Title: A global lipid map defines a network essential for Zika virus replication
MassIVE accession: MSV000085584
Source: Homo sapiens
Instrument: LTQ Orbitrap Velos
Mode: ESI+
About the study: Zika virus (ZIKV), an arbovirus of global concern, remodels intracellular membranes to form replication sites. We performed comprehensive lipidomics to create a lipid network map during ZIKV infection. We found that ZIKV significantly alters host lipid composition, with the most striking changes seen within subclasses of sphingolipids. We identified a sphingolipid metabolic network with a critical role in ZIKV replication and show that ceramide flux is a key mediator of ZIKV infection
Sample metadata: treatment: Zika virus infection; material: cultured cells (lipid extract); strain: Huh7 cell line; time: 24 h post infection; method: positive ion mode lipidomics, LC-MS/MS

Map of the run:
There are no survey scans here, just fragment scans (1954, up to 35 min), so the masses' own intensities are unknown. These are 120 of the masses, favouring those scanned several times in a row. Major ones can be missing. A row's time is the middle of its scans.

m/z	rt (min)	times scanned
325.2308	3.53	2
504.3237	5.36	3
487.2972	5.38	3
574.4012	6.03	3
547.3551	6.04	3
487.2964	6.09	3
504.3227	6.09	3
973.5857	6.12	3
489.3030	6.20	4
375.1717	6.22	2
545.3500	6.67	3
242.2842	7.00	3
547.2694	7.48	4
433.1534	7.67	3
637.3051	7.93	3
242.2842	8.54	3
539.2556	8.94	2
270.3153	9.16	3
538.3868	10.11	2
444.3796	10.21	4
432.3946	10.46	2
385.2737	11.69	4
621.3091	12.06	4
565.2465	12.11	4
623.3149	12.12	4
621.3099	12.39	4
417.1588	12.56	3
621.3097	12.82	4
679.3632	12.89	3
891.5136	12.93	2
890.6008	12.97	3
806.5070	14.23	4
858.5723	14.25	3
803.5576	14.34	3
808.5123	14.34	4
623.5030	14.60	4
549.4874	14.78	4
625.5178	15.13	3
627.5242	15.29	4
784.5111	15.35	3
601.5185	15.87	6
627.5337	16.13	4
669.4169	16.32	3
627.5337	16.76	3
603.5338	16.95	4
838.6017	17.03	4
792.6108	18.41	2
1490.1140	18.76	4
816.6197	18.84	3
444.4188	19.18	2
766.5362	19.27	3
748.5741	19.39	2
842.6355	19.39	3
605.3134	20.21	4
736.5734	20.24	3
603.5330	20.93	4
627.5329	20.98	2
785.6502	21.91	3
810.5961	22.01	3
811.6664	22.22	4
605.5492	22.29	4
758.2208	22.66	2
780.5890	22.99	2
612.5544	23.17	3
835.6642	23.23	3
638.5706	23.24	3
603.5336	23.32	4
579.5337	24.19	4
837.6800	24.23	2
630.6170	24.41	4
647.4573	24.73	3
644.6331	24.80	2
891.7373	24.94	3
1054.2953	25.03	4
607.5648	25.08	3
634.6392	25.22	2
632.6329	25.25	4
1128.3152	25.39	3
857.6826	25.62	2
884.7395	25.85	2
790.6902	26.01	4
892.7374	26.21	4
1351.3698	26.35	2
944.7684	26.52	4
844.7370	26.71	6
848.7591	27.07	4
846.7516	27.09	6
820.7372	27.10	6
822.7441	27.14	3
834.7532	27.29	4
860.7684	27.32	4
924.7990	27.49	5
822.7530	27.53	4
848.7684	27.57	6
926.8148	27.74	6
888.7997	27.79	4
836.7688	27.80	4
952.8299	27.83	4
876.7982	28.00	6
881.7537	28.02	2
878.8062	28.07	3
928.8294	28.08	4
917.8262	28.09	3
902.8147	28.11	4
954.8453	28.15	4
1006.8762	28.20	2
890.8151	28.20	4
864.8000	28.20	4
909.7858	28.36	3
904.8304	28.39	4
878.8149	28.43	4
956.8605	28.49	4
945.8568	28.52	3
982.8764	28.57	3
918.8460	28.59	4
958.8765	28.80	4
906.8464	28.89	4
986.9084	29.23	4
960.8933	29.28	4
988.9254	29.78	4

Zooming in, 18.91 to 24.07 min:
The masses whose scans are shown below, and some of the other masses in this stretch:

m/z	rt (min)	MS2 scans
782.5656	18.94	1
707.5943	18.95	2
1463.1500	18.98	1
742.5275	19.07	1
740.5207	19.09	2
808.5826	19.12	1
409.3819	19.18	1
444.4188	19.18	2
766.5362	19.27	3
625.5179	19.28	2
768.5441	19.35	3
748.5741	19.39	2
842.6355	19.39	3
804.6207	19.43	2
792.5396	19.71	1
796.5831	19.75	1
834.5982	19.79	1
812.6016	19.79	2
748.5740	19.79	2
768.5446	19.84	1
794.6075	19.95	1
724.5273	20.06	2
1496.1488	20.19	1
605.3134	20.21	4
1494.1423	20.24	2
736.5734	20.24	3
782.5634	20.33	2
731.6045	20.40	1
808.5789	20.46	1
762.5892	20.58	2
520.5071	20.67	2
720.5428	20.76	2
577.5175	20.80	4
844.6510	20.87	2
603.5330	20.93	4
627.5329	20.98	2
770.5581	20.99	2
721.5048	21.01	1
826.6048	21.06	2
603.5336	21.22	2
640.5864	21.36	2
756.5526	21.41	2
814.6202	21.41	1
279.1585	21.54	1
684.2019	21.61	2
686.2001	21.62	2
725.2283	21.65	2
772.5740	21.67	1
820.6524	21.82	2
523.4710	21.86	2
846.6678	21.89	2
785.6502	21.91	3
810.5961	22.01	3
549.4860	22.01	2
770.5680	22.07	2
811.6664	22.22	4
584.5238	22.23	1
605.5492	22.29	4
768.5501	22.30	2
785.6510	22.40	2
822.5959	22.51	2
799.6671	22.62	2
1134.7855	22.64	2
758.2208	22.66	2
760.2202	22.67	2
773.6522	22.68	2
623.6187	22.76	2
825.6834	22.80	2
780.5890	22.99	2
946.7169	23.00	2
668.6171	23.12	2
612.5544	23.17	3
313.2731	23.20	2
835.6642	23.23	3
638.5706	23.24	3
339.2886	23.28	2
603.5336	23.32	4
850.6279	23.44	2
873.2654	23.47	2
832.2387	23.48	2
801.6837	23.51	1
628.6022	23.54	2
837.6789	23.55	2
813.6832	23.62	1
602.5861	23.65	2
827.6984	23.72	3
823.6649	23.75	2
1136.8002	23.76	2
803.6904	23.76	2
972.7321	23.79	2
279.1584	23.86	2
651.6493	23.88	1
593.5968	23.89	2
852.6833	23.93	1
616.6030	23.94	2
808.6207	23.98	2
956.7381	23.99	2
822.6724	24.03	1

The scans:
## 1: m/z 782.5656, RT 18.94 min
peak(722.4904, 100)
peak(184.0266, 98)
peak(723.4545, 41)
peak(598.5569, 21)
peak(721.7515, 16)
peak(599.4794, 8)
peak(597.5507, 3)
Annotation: Tentative composition C44H81NO8P+. This scan alone may not settle the call.

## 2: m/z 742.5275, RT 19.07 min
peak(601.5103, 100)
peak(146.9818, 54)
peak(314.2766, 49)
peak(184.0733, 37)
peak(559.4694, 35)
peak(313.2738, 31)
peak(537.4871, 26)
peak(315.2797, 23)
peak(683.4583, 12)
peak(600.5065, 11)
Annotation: Tentative composition C41H75NO8P+. What was isolated is the M+2 isotope of that ion. Estimated probability 0.85.

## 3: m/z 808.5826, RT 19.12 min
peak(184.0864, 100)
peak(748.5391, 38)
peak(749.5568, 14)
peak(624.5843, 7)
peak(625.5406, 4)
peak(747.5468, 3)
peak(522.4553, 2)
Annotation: Tentative composition C46H83NO8P+. Estimated probability 0.59.
Assigned peaks:
- 748.5391 C44H77O7P+•

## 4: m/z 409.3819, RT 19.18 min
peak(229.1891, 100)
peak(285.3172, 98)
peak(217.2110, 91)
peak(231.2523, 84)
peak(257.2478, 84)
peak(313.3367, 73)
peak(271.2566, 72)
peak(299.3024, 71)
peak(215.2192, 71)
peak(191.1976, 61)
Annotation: Tentative composition C30H49+. This scan alone may not settle the call. Much of the strong signal is not assigned to this ion.

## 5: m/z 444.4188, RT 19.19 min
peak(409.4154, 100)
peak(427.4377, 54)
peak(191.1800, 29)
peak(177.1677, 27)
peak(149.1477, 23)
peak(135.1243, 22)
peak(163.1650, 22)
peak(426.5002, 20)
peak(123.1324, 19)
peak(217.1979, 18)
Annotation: The ion is C30H54NO+. This scan alone may not settle the call. Much of the strong signal is not assigned to this ion.

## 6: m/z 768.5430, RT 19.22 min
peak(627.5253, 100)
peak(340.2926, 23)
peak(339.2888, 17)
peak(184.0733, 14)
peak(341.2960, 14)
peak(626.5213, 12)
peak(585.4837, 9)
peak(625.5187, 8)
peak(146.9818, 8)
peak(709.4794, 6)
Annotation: Tentative composition C43H77NO8P+. What was isolated is the M+2 isotope of that ion. Estimated probability 0.88.

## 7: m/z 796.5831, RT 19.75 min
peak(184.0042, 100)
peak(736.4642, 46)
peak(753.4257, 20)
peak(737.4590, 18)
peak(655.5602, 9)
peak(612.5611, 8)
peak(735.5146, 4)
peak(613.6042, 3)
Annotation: The ion is C45H83NO8P+. This scan alone may not settle the call.

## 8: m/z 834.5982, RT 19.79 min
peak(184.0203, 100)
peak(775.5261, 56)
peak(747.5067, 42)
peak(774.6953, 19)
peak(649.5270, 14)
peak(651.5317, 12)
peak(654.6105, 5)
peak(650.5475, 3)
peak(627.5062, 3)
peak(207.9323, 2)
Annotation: The ion is C48H85NO8P+. This scan alone may not settle the call.

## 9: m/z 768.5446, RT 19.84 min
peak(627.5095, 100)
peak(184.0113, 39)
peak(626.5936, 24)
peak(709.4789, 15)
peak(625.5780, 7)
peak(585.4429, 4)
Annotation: Tentative composition C43H77NO8P+. What was isolated is the M+2 isotope of that ion. Estimated probability 0.78.

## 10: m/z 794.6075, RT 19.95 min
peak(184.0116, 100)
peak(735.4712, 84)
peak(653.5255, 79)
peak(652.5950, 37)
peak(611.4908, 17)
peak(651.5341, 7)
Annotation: Tentative composition C46H85NO7P+. This scan alone may not settle the call.

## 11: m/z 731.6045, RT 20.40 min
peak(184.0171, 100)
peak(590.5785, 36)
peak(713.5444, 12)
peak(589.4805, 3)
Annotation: Tentative composition C41H84N2O6P+. This scan alone may not settle the call.

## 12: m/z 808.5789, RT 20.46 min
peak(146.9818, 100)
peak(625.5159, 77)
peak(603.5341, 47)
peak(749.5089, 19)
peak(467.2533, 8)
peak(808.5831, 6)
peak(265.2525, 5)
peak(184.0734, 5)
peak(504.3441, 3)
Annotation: A weak lead: PC 36:2, C44H84NO8P, [M+Na]+. This scan alone may not settle the call. Estimated probability 0.57.
Assigned peaks:
- 146.9818 C2H5NaO4P+
- 265.2525 C18H33O+
- 467.2533 C23H41NaO6P+
- 749.5089 C41H75NaO8P+ (C3H9N lost)
- 808.5831 precursor

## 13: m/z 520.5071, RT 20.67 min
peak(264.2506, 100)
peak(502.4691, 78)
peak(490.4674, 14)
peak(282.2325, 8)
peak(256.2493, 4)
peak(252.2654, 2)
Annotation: The ion is C34H66NO2+. This scan alone may not settle the call. Much of the strong signal is not assigned to this ion.

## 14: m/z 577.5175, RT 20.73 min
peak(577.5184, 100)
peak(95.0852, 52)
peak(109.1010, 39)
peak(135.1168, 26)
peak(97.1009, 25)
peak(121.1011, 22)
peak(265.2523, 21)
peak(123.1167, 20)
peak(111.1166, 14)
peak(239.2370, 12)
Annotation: The ion is C37H69O4+. Estimated probability 1.00. Likely class: Glycerolipids.
Assigned peaks:
- 95.0852 C7H11+
- 97.1009 C7H13+
- 109.1010 C8H13+
- 111.1166 C8H15+
- 121.1011 C9H13+
- 123.1167 C9H15+
- 135.1168 C10H15+
- 239.2370 C16H31O+
- 265.2523 C18H33O+
- 577.5184 precursor

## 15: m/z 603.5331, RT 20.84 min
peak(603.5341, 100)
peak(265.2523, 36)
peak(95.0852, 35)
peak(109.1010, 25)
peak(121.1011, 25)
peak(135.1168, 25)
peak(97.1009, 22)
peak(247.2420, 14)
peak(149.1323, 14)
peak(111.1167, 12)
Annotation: Likely formula C39H72O5 ([M+H-H2O]+, ion C39H71O4+). Estimated probability 0.96. Likely class: Glycerolipids.
Assigned peaks:
- 95.0852 C7H11+
- 97.1009 C7H13+
- 109.1010 C8H13+
- 111.1167 C8H15+
- 121.1011 C9H13+
- 135.1168 C10H15+
- 149.1323 C11H17+
- 247.2420 C18H31+
- 265.2523 C18H33O+
- 603.5341 precursor

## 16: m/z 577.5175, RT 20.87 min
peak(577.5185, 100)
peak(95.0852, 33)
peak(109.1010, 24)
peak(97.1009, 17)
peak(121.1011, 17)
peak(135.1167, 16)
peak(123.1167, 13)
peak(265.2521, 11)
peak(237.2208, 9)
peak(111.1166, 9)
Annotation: The ion is C37H69O4+. Estimated probability 1.00. Likely class: Glycerolipids.
Assigned peaks:
- 95.0852 C7H11+
- 97.1009 C7H13+
- 109.1010 C8H13+
- 111.1166 C8H15+
- 121.1011 C9H13+
- 123.1167 C9H15+
- 135.1167 C10H15+
- 237.2208 C16H29O+
- 265.2521 C18H33O+
- 577.5185 precursor

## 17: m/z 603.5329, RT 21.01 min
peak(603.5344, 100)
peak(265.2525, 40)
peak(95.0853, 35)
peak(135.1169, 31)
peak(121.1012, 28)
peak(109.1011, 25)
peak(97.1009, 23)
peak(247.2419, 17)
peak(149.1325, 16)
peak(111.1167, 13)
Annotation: Likely formula C39H72O5 ([M+H-H2O]+, ion C39H71O4+). Estimated probability 0.96.
Assigned peaks:
- 95.0853 C7H11+
- 97.1009 C7H13+
- 109.1011 C8H13+
- 111.1167 C8H15+
- 121.1012 C9H13+
- 135.1169 C10H15+
- 149.1325 C11H17+
- 247.2419 C18H31+
- 265.2525 C18H33O+
- 603.5344 precursor

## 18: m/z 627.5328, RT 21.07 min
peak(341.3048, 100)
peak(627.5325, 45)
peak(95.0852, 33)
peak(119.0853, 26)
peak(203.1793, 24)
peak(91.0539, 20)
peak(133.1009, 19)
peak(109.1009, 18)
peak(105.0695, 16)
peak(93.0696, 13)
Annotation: Likely formula C41H72O5 ([M+H-H2O]+, ion C41H71O4+). Estimated probability 0.95. Likely class: Glycerolipids.
Assigned peaks:
- 91.0539 C7H7+
- 93.0696 C7H9+
- 95.0852 C7H11+
- 105.0695 C8H9+
- 109.1009 C8H13+
- 119.0853 C9H11+
- 133.1009 C10H13+
- 203.1793 C15H23+
- 341.3048 C21H41O3+
- 627.5325 precursor

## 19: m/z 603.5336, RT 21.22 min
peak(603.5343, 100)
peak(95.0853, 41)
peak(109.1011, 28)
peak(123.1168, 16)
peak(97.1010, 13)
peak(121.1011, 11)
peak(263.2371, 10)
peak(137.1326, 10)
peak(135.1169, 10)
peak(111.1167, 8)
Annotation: Likely formula C39H72O5 ([M+H-H2O]+, ion C39H71O4+). Estimated probability 0.92.
Assigned peaks:
- 95.0853 C7H11+
- 97.1010 C7H13+
- 109.1011 C8H13+
- 111.1167 C8H15+
- 121.1011 C9H13+
- 123.1168 C9H15+
- 135.1169 C10H15+
- 137.1326 C10H17+
- 263.2371 C18H31O+
- 603.5343 precursor

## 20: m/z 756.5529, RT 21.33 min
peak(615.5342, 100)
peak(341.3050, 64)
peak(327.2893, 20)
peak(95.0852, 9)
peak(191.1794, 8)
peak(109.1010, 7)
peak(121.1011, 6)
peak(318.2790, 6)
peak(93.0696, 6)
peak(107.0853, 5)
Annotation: Lipid: PE 37:3 (C42H78NO8P, [M+H]+). Sum composition; the individual chains are not resolved.
Assigned peaks:
- 93.0696 C7H9+
- 95.0852 C7H11+
- 107.0853 C8H11+
- 109.1010 C8H13+
- 121.1011 C9H13+
- 191.1794 C14H23+
- 318.2790 C21H36NO+
- 327.2893 C20H39O3+
- 341.3050 C21H41O3+
- 615.5342 C40H71O4+

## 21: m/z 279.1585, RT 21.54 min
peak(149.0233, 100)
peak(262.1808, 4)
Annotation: Likely formula C16H22O4 ([M+H]+, ion C16H23O4+). Estimated probability 0.92.
Assigned peaks:
- 149.0233 C8H5O3+

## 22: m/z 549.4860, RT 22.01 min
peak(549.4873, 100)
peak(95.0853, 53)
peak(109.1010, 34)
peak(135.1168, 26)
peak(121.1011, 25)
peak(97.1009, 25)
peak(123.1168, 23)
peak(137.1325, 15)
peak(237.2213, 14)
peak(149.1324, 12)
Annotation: The ion is C35H65O4+. Estimated probability 0.99.
Assigned peaks:
- 95.0853 C7H11+
- 97.1009 C7H13+
- 109.1010 C8H13+
- 121.1011 C9H13+
- 123.1168 C9H15+
- 135.1168 C10H15+
- 137.1325 C10H17+
- 149.1324 C11H17+
- 237.2213 C16H29O+
- 549.4873 precursor

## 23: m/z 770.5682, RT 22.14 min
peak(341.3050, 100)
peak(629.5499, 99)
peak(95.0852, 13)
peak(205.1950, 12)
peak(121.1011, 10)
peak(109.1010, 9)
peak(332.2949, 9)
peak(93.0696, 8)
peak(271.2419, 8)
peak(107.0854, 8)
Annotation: phosphatidylethanolamine; PE 38:3; C43H80NO8P; [M+H]+.
Assigned peaks:
- 93.0696 C7H9+
- 95.0852 C7H11+
- 107.0854 C8H11+
- 109.1010 C8H13+
- 121.1011 C9H13+
- 205.1950 C15H25+
- 271.2419 C20H31+
- 332.2949 C22H38NO+
- 341.3050 C21H41O3+
- 629.5499 C41H73O4+

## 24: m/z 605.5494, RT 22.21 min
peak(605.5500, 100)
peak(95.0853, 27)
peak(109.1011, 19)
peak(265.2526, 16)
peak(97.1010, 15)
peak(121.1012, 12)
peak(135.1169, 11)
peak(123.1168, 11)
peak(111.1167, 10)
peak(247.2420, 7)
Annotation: The ion is C39H73O4+. Estimated probability 0.96. Likely class: Glycerolipids.
Assigned peaks:
- 95.0853 C7H11+
- 97.1010 C7H13+
- 109.1011 C8H13+
- 111.1167 C8H15+
- 121.1012 C9H13+
- 123.1168 C9H15+
- 135.1169 C10H15+
- 247.2420 C18H31+
- 265.2526 C18H33O+
- 605.5500 precursor

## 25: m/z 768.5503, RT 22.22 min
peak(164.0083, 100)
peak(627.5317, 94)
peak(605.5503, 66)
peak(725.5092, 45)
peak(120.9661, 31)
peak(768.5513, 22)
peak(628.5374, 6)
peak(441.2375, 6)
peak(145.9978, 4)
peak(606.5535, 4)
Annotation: [M+Na]+ of PE 36:1, C41H80NO8P. Estimated probability 0.97.
Assigned peaks:
- 145.9978 C2H6NNaO3P+
- 164.0083 C2H8NNaO4P+
- 441.2375 C21H39NaO6P+
- 627.5317 C39H72NaO4+
- 725.5092 C39H75NaO8P+ (C2H5N lost)
- 768.5513 precursor

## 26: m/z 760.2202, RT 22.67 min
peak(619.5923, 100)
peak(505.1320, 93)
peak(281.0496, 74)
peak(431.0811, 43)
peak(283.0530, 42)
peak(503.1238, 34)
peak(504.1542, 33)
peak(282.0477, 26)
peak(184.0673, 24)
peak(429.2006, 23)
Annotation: Likely siloxane background ion. This scan alone may not settle the call. Estimated probability 0.93.

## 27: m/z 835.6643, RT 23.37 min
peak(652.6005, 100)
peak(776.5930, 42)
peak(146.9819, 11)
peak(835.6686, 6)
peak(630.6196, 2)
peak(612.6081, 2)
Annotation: [M+Na]+ of SM 42:2;O2, C47H93N2O6P. Estimated probability 0.95.
Assigned peaks:
- 146.9819 C2H5NaO4P+
- 776.5930 C44H84NNaO6P+ (C3H9N lost)
- 835.6686 precursor

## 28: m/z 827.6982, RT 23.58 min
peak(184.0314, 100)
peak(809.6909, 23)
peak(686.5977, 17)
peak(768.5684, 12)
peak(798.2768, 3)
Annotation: A weak lead: SM 43:2;O2, C48H95N2O6P, [M+H]+. Estimated probability 0.61.
Assigned peaks:
- 809.6909 C48H94N2O5P+ (H2O lost)

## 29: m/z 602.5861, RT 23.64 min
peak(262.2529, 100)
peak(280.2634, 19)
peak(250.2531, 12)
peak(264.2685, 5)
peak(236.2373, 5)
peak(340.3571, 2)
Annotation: The ion is C40H76NO2+. Estimated probability 1.00.
Assigned peaks:
- 236.2373 C16H30N+
- 250.2531 C17H32N+
- 262.2529 C18H32N+
- 264.2685 C18H34N+
- 280.2634 C18H34NO+

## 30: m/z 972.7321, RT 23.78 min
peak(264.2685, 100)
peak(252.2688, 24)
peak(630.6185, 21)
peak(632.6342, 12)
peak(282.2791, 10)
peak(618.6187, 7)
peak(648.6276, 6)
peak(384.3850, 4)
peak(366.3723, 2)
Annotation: Likely formula C54H101NO13 ([M+H]+, ion C54H102NO13+). Estimated probability 0.99.
Assigned peaks:
- 252.2688 C17H34N+
- 264.2685 C18H34N+
- 282.2791 C18H36NO+
- 384.3850 C24H50NO2+
- 618.6187 C41H80NO2+
- 630.6185 C42H80NO2+
- 632.6342 C42H82NO2+
- 648.6276 C42H82NO3+

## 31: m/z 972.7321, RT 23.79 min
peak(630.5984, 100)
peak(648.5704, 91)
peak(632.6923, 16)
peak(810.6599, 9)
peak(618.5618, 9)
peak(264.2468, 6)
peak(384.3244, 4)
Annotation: The ion is C54H102NO13+. This scan alone may not settle the call.

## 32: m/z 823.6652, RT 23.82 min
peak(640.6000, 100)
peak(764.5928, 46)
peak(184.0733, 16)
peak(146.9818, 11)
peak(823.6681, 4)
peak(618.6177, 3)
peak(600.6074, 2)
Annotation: Likely formula C46H93N2O6P ([M+Na]+, ion C46H93N2NaO6P+). Estimated probability 0.92.
Assigned peaks:
- 146.9818 C2H5NaO4P+
- 764.5928 C43H84NNaO6P+ (C3H9N lost)
- 823.6681 precursor

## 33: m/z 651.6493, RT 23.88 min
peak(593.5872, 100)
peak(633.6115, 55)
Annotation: Likely inorganic or metal-containing ion. Estimated probability 0.65.

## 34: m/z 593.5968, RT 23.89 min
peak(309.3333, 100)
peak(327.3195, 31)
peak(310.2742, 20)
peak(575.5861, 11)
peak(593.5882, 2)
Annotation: The ion is C38H77N2O2+. Much of the strong signal is not assigned to this ion.

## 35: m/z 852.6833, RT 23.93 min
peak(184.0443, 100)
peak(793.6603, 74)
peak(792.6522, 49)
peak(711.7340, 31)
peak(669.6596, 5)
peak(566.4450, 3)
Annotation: Tentative composition C50H95NO7P+. This scan alone may not settle the call.

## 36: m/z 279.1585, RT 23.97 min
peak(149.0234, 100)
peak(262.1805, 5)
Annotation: Likely formula C16H22O4 ([M+H]+, ion C16H23O4+). Estimated probability 0.77. Likely class: Benzene and substituted derivatives.
Ranked candidates for C16H22O4 [M+H]+:
- Diisobutyl phthalate, CC(C)COC(=O)c1ccccc1C(=O)OCC(C)C: 27%
- Dibutyl phthalate, CCCCOC(=O)c1ccccc1C(=O)OCCCC: 8%
- Octyl hydrogen phthalate, CCCCCCCCOC(=O)c1ccccc1C(=O)O: 7%
- something else: 58%
Assigned peaks:
- 149.0234 C8H5O3+

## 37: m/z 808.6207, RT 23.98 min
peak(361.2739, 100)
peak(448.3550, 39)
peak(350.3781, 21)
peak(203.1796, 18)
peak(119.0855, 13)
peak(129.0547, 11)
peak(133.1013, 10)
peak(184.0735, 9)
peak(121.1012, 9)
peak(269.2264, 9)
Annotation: The ion is C47H87NO7P+. Estimated probability 0.99.
Assigned peaks:
- 119.0855 C9H11+
- 121.1012 C9H13+
- 129.0547 C6H9O3+
- 133.1013 C10H13+
- 184.0735 C5H15NO4P+
- 203.1796 C15H23+
- 269.2264 C20H29+
- 350.3781 C24H48N+
- 361.2739 C23H37O3+
- 448.3550 C24H51NO4P+

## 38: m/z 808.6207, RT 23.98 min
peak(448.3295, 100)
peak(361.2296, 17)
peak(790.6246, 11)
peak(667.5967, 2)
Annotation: The ion is C47H87NO7P+. This scan alone may not settle the call. Estimated probability 0.97.

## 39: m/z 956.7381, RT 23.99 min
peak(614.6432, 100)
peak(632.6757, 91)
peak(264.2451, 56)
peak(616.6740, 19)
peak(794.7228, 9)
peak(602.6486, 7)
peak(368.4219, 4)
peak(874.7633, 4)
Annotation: Tentative composition C54H102NO12+.

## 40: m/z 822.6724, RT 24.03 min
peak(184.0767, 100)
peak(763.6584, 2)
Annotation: Tentative composition C49H93NO6P+.

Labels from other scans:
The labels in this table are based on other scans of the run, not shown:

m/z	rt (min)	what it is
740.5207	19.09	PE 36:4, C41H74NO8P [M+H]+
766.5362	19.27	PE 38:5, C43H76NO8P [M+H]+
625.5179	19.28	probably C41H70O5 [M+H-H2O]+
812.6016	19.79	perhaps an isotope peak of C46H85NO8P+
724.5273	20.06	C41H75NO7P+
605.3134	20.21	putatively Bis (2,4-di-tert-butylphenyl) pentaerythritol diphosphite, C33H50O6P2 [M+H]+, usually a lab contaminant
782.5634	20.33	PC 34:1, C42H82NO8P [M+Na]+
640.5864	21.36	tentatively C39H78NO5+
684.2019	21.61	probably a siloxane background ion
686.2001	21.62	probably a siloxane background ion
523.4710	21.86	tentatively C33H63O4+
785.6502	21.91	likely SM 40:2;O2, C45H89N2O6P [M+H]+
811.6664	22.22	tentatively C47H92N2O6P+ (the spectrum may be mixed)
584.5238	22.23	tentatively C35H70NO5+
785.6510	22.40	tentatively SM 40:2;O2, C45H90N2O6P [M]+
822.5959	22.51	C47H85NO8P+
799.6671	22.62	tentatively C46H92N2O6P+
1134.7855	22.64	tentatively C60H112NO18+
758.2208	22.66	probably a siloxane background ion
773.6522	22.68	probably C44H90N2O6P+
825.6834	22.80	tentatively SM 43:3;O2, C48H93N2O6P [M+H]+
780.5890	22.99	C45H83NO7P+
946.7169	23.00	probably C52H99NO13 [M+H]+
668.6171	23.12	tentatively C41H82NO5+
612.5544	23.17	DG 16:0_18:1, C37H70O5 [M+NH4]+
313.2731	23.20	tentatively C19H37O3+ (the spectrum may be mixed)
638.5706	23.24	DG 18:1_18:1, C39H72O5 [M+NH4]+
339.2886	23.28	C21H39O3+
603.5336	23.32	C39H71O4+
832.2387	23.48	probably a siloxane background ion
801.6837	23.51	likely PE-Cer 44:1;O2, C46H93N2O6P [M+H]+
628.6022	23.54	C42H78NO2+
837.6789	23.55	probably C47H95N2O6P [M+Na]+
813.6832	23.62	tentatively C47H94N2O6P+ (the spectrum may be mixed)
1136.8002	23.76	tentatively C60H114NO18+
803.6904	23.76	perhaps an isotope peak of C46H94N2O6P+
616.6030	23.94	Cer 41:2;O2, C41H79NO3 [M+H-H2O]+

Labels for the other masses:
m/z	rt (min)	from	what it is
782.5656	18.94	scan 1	tentatively C44H81NO8P+
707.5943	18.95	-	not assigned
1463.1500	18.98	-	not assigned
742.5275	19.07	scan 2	perhaps an isotope peak of C41H75NO8P+
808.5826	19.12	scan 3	tentatively C46H83NO8P+
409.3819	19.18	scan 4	tentatively C30H49+ (the spectrum may be mixed)
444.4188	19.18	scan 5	probably C30H54NO+ (the spectrum may be mixed)
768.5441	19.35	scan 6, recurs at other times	perhaps an isotope peak of C43H77NO8P+ (perhaps background, or a peak's tail)
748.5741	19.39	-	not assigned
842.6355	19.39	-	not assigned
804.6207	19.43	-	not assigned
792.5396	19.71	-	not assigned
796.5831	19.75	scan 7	probably C45H83NO8P+
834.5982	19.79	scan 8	probably C48H85NO8P+
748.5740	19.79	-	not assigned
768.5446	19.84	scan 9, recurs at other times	perhaps an isotope peak of C43H77NO8P+ (perhaps background, or a peak's tail)
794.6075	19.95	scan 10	tentatively C46H85NO7P+
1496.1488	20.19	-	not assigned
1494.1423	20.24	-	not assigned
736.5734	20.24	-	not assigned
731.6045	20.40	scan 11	tentatively C41H84N2O6P+
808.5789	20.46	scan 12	tentatively PC 36:2, C44H84NO8P [M+Na]+
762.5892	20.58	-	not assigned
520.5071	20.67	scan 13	probably C34H66NO2+ (the spectrum may be mixed)
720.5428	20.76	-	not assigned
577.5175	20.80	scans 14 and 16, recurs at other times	C37H69O4+ (perhaps background, or a peak's tail)
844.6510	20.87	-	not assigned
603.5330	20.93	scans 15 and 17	probably C39H72O5 [M+H-H2O]+
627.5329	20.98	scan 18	probably C41H72O5 [M+H-H2O]+
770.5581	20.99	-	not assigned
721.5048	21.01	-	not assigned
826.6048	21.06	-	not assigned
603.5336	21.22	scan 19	probably C39H72O5 [M+H-H2O]+
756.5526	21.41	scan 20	PE 37:3, C42H78NO8P [M+H]+
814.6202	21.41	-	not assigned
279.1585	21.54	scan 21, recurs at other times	probably C16H22O4 [M+H]+ (perhaps background, or a peak's tail)
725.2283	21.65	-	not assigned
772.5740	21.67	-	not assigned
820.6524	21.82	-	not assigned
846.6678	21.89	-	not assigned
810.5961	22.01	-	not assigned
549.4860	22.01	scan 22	C35H65O4+
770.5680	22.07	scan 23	PE 38:3, C43H80NO8P [M+H]+
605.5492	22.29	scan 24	C39H73O4+
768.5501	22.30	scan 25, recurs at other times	PE 36:1, C41H80NO8P [M+Na]+ (perhaps background, or a peak's tail)
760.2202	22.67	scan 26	probably a siloxane background ion
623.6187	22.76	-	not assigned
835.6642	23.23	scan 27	SM 42:2;O2, C47H93N2O6P [M+Na]+
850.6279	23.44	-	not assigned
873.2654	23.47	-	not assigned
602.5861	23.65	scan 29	C40H76NO2+
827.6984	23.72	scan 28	tentatively SM 43:2;O2, C48H95N2O6P [M+H]+
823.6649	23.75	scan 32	probably C46H93N2O6P [M+Na]+
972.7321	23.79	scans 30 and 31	probably C54H101NO13 [M+H]+
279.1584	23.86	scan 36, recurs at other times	probably C16H22O4 [M+H]+ (perhaps background, or a peak's tail)
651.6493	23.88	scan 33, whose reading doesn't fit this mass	not assigned
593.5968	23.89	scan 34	probably C38H77N2O2+ (the spectrum may be mixed)
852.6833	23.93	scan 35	tentatively C50H95NO7P+
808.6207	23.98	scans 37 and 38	C47H87NO7P+
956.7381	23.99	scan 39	tentatively C54H102NO12+
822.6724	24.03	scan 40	tentatively C49H93NO6P+